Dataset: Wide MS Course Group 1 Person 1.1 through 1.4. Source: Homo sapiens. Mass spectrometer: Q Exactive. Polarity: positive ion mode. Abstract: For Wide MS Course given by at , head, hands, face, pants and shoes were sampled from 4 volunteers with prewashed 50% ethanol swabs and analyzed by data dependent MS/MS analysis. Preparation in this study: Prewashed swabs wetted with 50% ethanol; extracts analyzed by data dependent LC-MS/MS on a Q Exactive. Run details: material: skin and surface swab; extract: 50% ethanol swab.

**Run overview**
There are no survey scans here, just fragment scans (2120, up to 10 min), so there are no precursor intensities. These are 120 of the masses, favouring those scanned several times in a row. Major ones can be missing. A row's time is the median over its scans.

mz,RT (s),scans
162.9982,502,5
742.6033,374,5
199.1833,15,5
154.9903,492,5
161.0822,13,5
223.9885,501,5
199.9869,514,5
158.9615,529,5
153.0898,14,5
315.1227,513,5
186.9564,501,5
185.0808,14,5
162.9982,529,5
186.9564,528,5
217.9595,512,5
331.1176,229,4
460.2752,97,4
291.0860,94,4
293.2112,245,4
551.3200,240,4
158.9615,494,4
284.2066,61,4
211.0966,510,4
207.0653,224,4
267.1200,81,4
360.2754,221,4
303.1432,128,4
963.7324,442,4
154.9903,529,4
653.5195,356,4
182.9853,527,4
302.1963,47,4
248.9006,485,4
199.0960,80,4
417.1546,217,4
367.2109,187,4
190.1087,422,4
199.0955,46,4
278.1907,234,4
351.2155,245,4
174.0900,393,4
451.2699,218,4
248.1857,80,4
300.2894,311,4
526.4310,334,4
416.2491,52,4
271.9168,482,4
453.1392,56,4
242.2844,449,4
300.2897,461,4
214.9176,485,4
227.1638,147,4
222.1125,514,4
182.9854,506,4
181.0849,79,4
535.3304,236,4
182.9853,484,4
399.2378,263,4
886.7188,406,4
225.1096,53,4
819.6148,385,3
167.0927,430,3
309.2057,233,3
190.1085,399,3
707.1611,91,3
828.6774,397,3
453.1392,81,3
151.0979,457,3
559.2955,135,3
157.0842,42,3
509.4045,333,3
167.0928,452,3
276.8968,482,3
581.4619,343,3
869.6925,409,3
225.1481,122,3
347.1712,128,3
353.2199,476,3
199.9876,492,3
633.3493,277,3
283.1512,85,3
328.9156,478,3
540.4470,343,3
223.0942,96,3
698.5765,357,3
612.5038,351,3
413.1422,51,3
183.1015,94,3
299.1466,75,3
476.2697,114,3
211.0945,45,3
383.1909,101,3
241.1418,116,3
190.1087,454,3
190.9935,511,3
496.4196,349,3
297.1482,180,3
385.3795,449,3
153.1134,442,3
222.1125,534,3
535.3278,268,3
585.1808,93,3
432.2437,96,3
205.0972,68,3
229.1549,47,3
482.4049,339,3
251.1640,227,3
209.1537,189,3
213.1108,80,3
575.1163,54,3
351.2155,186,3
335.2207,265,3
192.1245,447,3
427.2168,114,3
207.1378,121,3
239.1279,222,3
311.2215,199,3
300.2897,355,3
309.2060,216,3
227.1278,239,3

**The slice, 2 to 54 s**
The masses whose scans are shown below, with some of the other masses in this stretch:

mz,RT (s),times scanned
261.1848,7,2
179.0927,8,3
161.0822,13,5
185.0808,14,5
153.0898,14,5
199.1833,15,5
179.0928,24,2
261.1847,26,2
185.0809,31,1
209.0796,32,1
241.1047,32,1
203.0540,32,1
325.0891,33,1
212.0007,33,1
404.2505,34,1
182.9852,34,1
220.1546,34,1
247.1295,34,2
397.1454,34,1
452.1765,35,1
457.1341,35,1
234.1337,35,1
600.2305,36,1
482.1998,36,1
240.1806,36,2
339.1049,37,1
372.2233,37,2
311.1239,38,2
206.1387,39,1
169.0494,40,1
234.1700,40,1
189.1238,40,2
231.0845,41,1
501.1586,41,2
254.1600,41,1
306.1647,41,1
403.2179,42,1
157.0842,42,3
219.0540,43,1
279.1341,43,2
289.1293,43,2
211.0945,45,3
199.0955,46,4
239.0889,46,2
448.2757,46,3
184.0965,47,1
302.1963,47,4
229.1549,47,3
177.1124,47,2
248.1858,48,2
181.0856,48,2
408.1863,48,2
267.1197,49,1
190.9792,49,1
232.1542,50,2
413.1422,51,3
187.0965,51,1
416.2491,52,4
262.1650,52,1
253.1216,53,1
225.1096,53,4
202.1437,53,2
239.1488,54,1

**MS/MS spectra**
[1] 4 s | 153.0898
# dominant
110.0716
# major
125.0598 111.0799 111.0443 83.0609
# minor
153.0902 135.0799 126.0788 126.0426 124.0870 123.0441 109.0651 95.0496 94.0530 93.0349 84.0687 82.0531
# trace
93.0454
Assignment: Mass differences fit C2H4 to 125.0598, C2H2O to 111.0799. Small ions: 125.0598 C7H9O2+, 124.0870 C6H10N3+, 123.0441 C7H7O2+, 111.0443 C6H7O2+, 110.0716 C5H8N3+, 95.0496 C6H7O+, 83.0609 C4H7N2+. No confident formula. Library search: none.

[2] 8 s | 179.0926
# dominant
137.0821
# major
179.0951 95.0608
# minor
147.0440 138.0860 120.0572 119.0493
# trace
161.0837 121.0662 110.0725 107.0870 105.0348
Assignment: Ion formula probably C8H11N4O+. (p = 0.80).
Peak assignments: 179.0951: C8H11N4O+ (precursor) | 137.0821: C6H9N4+ (loss of C2H2O) | 95.0608: C5H7N2+ (loss of C3H4N2O)

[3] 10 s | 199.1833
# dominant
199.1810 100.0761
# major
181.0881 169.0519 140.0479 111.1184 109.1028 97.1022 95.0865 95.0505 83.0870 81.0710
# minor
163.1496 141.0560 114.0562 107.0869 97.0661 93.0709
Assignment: No confident formula. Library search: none.

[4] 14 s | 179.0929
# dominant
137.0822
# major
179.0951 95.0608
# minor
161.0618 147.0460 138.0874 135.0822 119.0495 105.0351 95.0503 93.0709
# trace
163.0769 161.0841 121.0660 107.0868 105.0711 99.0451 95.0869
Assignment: Ion formula probably C8H11N4O+. A better scan would help confirm this. (p = 0.78).
Peak assignments: 137.0822: C6H9N4+ (loss of C2H2O) | 95.0608: C5H7N2+ (loss of C3H4N2O)

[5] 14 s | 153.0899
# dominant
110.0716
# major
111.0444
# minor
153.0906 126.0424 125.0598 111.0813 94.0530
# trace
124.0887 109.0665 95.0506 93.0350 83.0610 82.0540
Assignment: Likely formula C9H12O2 ([M+H]+, ion C9H13O2+).

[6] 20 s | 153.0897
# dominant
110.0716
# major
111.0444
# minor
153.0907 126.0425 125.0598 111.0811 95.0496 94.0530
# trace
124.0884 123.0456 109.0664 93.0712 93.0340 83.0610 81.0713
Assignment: Likely formula C9H12O2 ([M+H]+, ion C9H13O2+).

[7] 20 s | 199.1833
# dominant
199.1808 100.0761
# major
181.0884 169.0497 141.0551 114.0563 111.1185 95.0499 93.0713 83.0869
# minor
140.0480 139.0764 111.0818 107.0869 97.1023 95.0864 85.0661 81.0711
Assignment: No confident formula. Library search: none.

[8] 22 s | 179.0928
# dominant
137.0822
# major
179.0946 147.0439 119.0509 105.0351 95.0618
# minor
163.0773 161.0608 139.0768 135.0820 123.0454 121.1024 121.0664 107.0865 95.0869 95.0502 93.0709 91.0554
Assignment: Ion formula probably C8H11N4O+. A better scan would help confirm this. (p = 0.78).
Peak assignments: 179.0946: C8H11N4O+ (precursor) | 147.0439: C7H5N3O+• | 137.0822: C6H9N4+ (loss of C2H2O) | 95.0502: C6H7O+ (loss of C2H4N4)

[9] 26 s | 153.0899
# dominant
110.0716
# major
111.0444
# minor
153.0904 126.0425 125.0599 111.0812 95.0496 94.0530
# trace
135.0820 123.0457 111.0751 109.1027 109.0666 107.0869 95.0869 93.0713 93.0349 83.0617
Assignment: Likely formula C9H12O2 ([M+H]+, ion C9H13O2+).

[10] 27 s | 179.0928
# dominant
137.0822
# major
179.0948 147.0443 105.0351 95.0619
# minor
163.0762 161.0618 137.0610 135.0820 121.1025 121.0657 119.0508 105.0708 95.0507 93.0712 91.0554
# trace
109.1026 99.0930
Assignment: Ion formula probably C8H11N4O+. A better scan would help confirm this.

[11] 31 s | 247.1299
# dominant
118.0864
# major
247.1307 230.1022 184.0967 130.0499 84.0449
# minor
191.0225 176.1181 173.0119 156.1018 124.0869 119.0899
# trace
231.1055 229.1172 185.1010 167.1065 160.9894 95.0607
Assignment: [M+H]+ of C10H18N2O5, probably gamma-glutamylvaline, CC(C)C(NC(=O)CCC(N)C(=O)O)C(=O)O. (p = 0.70). Likely class: Carboxylic acids and derivatives.
Peak assignments: 247.1307: C10H19N2O5+ (precursor) | 230.1022: C10H16NO5+ (loss of NH3) | 184.0967: C9H14NO3+ (loss of CH5NO2) | 156.1018: C8H14NO2+ (loss of C2H5NO3) | 130.0499: C5H8NO3+ (loss of C5H11NO2) | 118.0864: C5H12NO2+ (loss of C5H7NO3) | 84.0449: C4H6NO+ (loss of C6H13NO4)
Possible structures for C10H18N2O5 [M+H]+ (probability): 70% gamma-glutamylvaline, CC(C)C(NC(=O)CCC(N)C(=O)O)C(=O)O | 8% 2-amino-5-[[(1S)-1-carboxybutyl]amino]-5-oxopentanoic acid, CCCC(NC(=O)CCC(N)C(=O)O)C(=O)O | 22% none of these

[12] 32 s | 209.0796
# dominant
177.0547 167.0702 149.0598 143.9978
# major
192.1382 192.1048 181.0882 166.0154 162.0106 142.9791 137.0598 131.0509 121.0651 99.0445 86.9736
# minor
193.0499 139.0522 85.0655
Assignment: The ion is C11H13O4+. Some main peaks are unassigned, so the spectrum may be mixed.

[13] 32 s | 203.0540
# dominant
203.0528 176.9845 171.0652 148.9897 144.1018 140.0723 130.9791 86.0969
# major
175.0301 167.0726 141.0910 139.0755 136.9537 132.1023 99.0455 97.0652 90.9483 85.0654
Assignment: Ion formula probably C7H8N4NaO2+. This ion alone may not settle the call. Some main peaks are unassigned, so the spectrum may be mixed.

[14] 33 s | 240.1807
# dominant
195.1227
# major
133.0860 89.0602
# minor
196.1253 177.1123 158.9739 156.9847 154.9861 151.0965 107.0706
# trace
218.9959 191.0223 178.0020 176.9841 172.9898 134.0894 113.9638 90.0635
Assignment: Likely formula C10H22O5 ([M+NH4]+, ion C10H26NO5+). A better scan would help confirm this. (p = 0.76).
Peak assignments: 195.1227: C8H19O5+ (loss of C2H7N) | 177.1123: C8H17O4+ | 151.0965: C6H15O4+ (loss of C4H11NO) | 107.0706: C4H11O3+ (loss of C6H15NO2) | 89.0602: C4H9O2+
Possible structures for C10H22O5 [M+NH4]+ (probability): 27% 3,6,9,12-Tetraoxatetradecan-1-ol, CCOCCOCCOCCOCCO | 73% none of these

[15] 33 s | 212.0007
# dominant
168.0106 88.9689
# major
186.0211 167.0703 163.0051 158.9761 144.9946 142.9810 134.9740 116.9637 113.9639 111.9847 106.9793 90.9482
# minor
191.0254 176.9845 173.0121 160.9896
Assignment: Probably not a sample metabolite as such: iron adduct ion, FeC7H10NO3+. (p = 0.93)

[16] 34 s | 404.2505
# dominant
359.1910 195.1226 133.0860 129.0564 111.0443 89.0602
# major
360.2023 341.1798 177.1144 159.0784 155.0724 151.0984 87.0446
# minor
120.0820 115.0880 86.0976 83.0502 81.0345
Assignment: Small ions: 133.0860 C6H13O3+, 111.0443 C6H7O2+, 89.0602 C4H9O2+, 87.0446 C4H7O2+. No confident formula. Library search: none.

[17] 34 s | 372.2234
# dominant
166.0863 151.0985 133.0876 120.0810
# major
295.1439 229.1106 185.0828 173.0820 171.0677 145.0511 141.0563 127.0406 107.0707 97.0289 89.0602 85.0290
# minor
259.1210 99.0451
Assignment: Small ions: 145.0511 C7H5N4+, 120.0810 C8H10N+, 107.0707 C4H11O3+, 97.0289 C5H5O2+, 89.0602 C4H9O2+, 85.0290 C4H5O2+. No confident formula. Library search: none.

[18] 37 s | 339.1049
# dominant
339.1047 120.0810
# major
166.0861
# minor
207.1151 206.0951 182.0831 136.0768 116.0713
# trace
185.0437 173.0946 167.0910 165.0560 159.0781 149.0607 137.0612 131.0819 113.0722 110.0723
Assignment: Small ions: 131.0819 C5H11N2O2+, 120.0810 C8H10N+, 116.0713 C5H10NO2+. No confident formula. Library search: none.

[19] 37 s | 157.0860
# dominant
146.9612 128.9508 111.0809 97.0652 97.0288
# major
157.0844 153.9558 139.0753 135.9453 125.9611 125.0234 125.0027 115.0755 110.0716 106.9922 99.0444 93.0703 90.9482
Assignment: Likely formula C8H12O3 ([M+H]+, ion C8H13O3+).

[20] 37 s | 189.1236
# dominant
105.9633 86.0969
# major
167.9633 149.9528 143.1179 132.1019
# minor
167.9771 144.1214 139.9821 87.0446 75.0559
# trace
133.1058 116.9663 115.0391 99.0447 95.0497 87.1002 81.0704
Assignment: Likely formula C8H16N2O3 ([M+H]+, ion C8H17N2O3+). Some main peaks are unassigned, so the spectrum may be mixed.

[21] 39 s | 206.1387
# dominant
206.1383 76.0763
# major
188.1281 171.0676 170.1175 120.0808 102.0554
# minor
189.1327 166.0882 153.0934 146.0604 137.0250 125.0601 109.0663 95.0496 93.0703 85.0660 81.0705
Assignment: [M+H]+ of C9H19NO4, probably Dexpanthenol, CC(C)(CO)C(O)C(=O)NCCCO. (p = 0.79).
Peak assignments: 206.1383: C9H20NO4+ (precursor) | 188.1281: C9H18NO3+ (loss of H2O) | 170.1175: C9H16NO2+ (loss of 2 H2O) | 125.0601: C7H9O2+ | 120.0808: C8H10N+ | 102.0554: C4H8NO2+ (loss of C5H12O2) | 95.0496: C6H7O+ | 93.0703: C7H9+ | 81.0705: C6H9+ | 76.0763: C3H10NO+ (loss of C6H10O3)
Possible structures for C9H19NO4 [M+H]+ (probability): 79% Dexpanthenol, CC(C)(CO)C(O)C(=O)NCCCO | 21% none of these

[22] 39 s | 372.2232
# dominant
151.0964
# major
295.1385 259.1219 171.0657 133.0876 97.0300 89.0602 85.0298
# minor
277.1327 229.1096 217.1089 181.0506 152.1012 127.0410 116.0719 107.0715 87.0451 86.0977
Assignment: Ion formula probably C15H34NO9+. (p = 0.59).
Peak assignments: 295.1385: C12H23O8+ | 181.0506: C9H9O4+ | 171.0657: C8H11O4+ | 151.0964: C6H15O4+ | 89.0602: C4H9O2+ | 87.0451: C4H7O2+

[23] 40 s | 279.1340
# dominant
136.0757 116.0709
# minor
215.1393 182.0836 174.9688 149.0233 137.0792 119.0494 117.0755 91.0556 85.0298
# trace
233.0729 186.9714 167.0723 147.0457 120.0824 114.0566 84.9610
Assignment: [M+H]+ of C14H18N2O4; probably tyrosyl-proline, NC(Cc1ccc(O)cc1)C(=O)N1CCCC1C(=O)O or a near isomer. (p = 0.76).
Peak assignments: 149.0233: C8H5O3+ (loss of C6H14N2O) | 136.0757: C8H10NO+ (loss of C6H9NO3) | 119.0494: C8H7O+ (loss of C6H12N2O3) | 116.0709: C5H10NO2+ (loss of C9H9NO2)

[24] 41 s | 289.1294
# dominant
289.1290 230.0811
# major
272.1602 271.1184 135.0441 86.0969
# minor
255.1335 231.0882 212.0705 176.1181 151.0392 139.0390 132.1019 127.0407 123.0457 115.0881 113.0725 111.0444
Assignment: The ion is C14H17N4O3+. A better scan would help confirm this. (p = 0.91).
Peak assignments: 289.1290: C14H17N4O3+ (precursor) | 271.1184: C14H15N4O2+ (loss of H2O) | 231.0882: C11H11N4O2+ (loss of C3H6O) | 230.0811: C13H12NO3+ (loss of CH5N3) | 212.0705: C13H10NO2+ (loss of CH7N3O) | 176.1181: C10H14N3+ (loss of C4H3NO3) | 151.0392: C8H7O3+ (loss of C6H10N4) | 139.0390: C7H7O3+ (loss of C7H10N4) | 135.0441: C8H7O2+ (loss of C6H10N4O) | 111.0444: C6H7O2+ (loss of C8H10N4O) | 86.0969: C5H12N+

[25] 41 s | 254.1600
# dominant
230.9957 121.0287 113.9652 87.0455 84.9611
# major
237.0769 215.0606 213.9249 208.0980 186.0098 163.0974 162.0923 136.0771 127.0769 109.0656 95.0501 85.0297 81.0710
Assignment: Mass differences fit C3H9NO2 to 163.0974. Small ions: 109.0656 C7H9O+. No confident formula. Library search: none.

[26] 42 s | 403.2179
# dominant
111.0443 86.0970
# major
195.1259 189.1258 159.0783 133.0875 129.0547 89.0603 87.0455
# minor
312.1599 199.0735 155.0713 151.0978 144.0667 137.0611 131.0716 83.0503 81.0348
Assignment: Small ions: 151.0978 C7H11N4+, 129.0547 C6H9O3+, 111.0443 C6H7O2+, 89.0603 C4H9O2+, 86.0970 C5H12N+. No confident formula. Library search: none.

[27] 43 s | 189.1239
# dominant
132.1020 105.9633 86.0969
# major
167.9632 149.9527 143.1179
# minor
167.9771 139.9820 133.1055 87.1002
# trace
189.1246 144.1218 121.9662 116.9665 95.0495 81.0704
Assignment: Likely formula C8H16N2O3 ([M+H]+, ion C8H17N2O3+). (p = 0.96).
Peak assignments: 189.1246: C8H17N2O3+ (precursor) | 143.1179: C7H15N2O+ (loss of CH2O2) | 132.1020: C6H14NO2+ (loss of C2H3NO) | 86.0969: C5H12N+ (loss of C3H5NO3)
Possible structures for C8H16N2O3 [M+H]+ (probability): 34% Gly-Leu, CC(C)CC(NC(=O)CN)C(=O)O | 8% Gly-Ile, CCC(C)C(NC(=O)CN)C(=O)O | 58% none of these

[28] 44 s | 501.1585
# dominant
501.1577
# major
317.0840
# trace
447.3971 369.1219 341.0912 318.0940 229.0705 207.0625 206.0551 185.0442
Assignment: [M+Na]+ of C20H30O13; a weak lead is COc1cc(OC)c(OC2OC(COC3OCC(O)(CO)C3O)C(O)C(O)C2O)c(OC)c1 or something close to it. (p = 0.51).
Peak assignments: 501.1577: C20H30NaO13+ (precursor) | 318.0940: C13H18O9+• | 317.0840: C11H18NaO9+ (loss of C9H12O4) | 229.0705: C10H13O6+ | 207.0625: C9H12NaO4+ | 206.0551: C9H11NaO4+•

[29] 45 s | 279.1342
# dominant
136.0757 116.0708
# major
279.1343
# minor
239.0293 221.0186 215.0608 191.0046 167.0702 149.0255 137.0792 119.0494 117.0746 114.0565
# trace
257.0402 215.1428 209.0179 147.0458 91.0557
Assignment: [M+H]+ of C14H18N2O4; a weak lead is tyrosyl-proline, NC(Cc1ccc(O)cc1)C(=O)N1CCCC1C(=O)O or something close to it. A better scan would help confirm this. (p = 0.54).
Peak assignments: 279.1343: C14H19N2O4+ (precursor) | 167.0702: C9H11O3+ (loss of C5H8N2O) | 136.0757: C8H10NO+ (loss of C6H9NO3) | 119.0494: C8H7O+ (loss of C6H12N2O3) | 116.0708: C5H10NO2+ (loss of C9H9NO2)
Possible structures for C14H18N2O4 [M+H]+ (probability): 23% tyrosyl-proline, NC(Cc1ccc(O)cc1)C(=O)N1CCCC1C(=O)O | 5% NC(Cc1ccc(O)cc1)C(=O)OC(=O)C1CCCN1 | 3% prolyltyrosine, O=C(O)C(Cc1ccc(O)cc1)NC(=O)C1CCCN1 | 69% none of these

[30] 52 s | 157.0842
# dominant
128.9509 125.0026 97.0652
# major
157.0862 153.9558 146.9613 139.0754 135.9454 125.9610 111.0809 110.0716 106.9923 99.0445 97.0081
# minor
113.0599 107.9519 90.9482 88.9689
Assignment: Ion formula probably C6H14NaO3+. This spectrum alone may not be enough to confirm it. Some main peaks are unassigned, so the spectrum may be mixed.

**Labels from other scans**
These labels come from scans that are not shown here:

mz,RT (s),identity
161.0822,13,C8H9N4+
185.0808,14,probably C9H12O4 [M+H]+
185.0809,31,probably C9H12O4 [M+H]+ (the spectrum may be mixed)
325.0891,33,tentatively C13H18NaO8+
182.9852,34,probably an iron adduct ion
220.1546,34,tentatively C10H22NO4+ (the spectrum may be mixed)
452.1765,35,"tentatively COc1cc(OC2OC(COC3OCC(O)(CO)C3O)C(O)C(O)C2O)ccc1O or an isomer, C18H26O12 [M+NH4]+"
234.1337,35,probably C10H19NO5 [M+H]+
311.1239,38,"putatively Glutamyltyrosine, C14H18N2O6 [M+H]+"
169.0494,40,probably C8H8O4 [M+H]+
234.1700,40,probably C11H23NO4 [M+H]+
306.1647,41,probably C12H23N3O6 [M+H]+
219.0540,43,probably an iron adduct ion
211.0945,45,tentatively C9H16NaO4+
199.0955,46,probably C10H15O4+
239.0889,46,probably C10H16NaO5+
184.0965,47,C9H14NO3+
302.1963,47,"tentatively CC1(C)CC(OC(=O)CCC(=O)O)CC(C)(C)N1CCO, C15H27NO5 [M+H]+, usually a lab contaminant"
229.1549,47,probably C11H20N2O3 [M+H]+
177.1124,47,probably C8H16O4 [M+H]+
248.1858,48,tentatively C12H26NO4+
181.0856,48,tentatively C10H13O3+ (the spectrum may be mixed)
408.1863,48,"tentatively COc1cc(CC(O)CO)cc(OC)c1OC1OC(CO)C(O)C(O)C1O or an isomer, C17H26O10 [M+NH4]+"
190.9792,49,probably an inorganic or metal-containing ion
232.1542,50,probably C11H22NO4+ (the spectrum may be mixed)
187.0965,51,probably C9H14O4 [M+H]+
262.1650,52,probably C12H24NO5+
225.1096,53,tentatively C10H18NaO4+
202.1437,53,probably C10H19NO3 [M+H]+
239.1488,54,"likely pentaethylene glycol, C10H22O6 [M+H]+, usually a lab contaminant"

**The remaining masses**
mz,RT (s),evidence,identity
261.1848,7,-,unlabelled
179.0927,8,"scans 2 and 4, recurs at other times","tentatively C8H11N4O+ (perhaps background, or a peak's tail)"
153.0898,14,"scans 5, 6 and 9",probably C9H12O2 [M+H]+
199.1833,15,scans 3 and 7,unlabelled
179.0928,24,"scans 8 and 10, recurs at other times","tentatively C8H11N4O+ (perhaps background, or a peak's tail)"
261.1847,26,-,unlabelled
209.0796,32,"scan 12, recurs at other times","probably C11H13O4+ (the spectrum may be mixed) (perhaps background, or a peak's tail)"
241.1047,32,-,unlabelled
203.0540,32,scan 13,tentatively C7H8N4NaO2+ (the spectrum may be mixed)
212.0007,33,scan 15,probably an iron adduct ion
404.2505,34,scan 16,unlabelled
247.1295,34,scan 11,"likely gamma-glutamylvaline, C10H18N2O5 [M+H]+"
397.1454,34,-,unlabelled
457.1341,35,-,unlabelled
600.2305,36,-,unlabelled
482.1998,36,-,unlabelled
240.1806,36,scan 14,probably C10H22O5 [M+NH4]+
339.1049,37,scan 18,unlabelled
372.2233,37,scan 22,tentatively C15H34NO9+
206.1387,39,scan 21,"likely Dexpanthenol, C9H19NO4 [M+H]+"
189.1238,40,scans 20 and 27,probably C8H16N2O3 [M+H]+ (the spectrum may be mixed)
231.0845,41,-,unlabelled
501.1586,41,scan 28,"tentatively COc1cc(OC)c(OC2OC(COC3OCC(O)(CO)C3O)C(O)C(O)C2O)c(OC)c1 or an isomer, C20H30O13 [M+Na]+"
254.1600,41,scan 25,unlabelled
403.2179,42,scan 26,unlabelled
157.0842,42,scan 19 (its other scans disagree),probably C8H12O3 [M+H]+
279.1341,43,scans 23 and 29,"likely tyrosyl-proline or an isomer, C14H18N2O4 [M+H]+"
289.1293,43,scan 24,probably C14H17N4O3+
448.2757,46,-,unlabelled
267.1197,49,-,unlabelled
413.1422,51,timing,probably [M+Na]+ of the molecule that gives 408.1863 (tentatively COc1cc(CC(O)CO)cc(OC)c1OC1OC(CO)C(O)C(O)C1O or an isomer)
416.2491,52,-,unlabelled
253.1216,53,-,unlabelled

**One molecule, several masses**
- At 48 s, 2 masses probably come from one molecule, tentatively COc1cc(CC(O)CO)cc(OC)c1OC1OC(CO)C(O)C(O)C1O or an isomer (C17H26O10): 408.1863 [M+NH4]+ and 413.1422 [M+Na]+.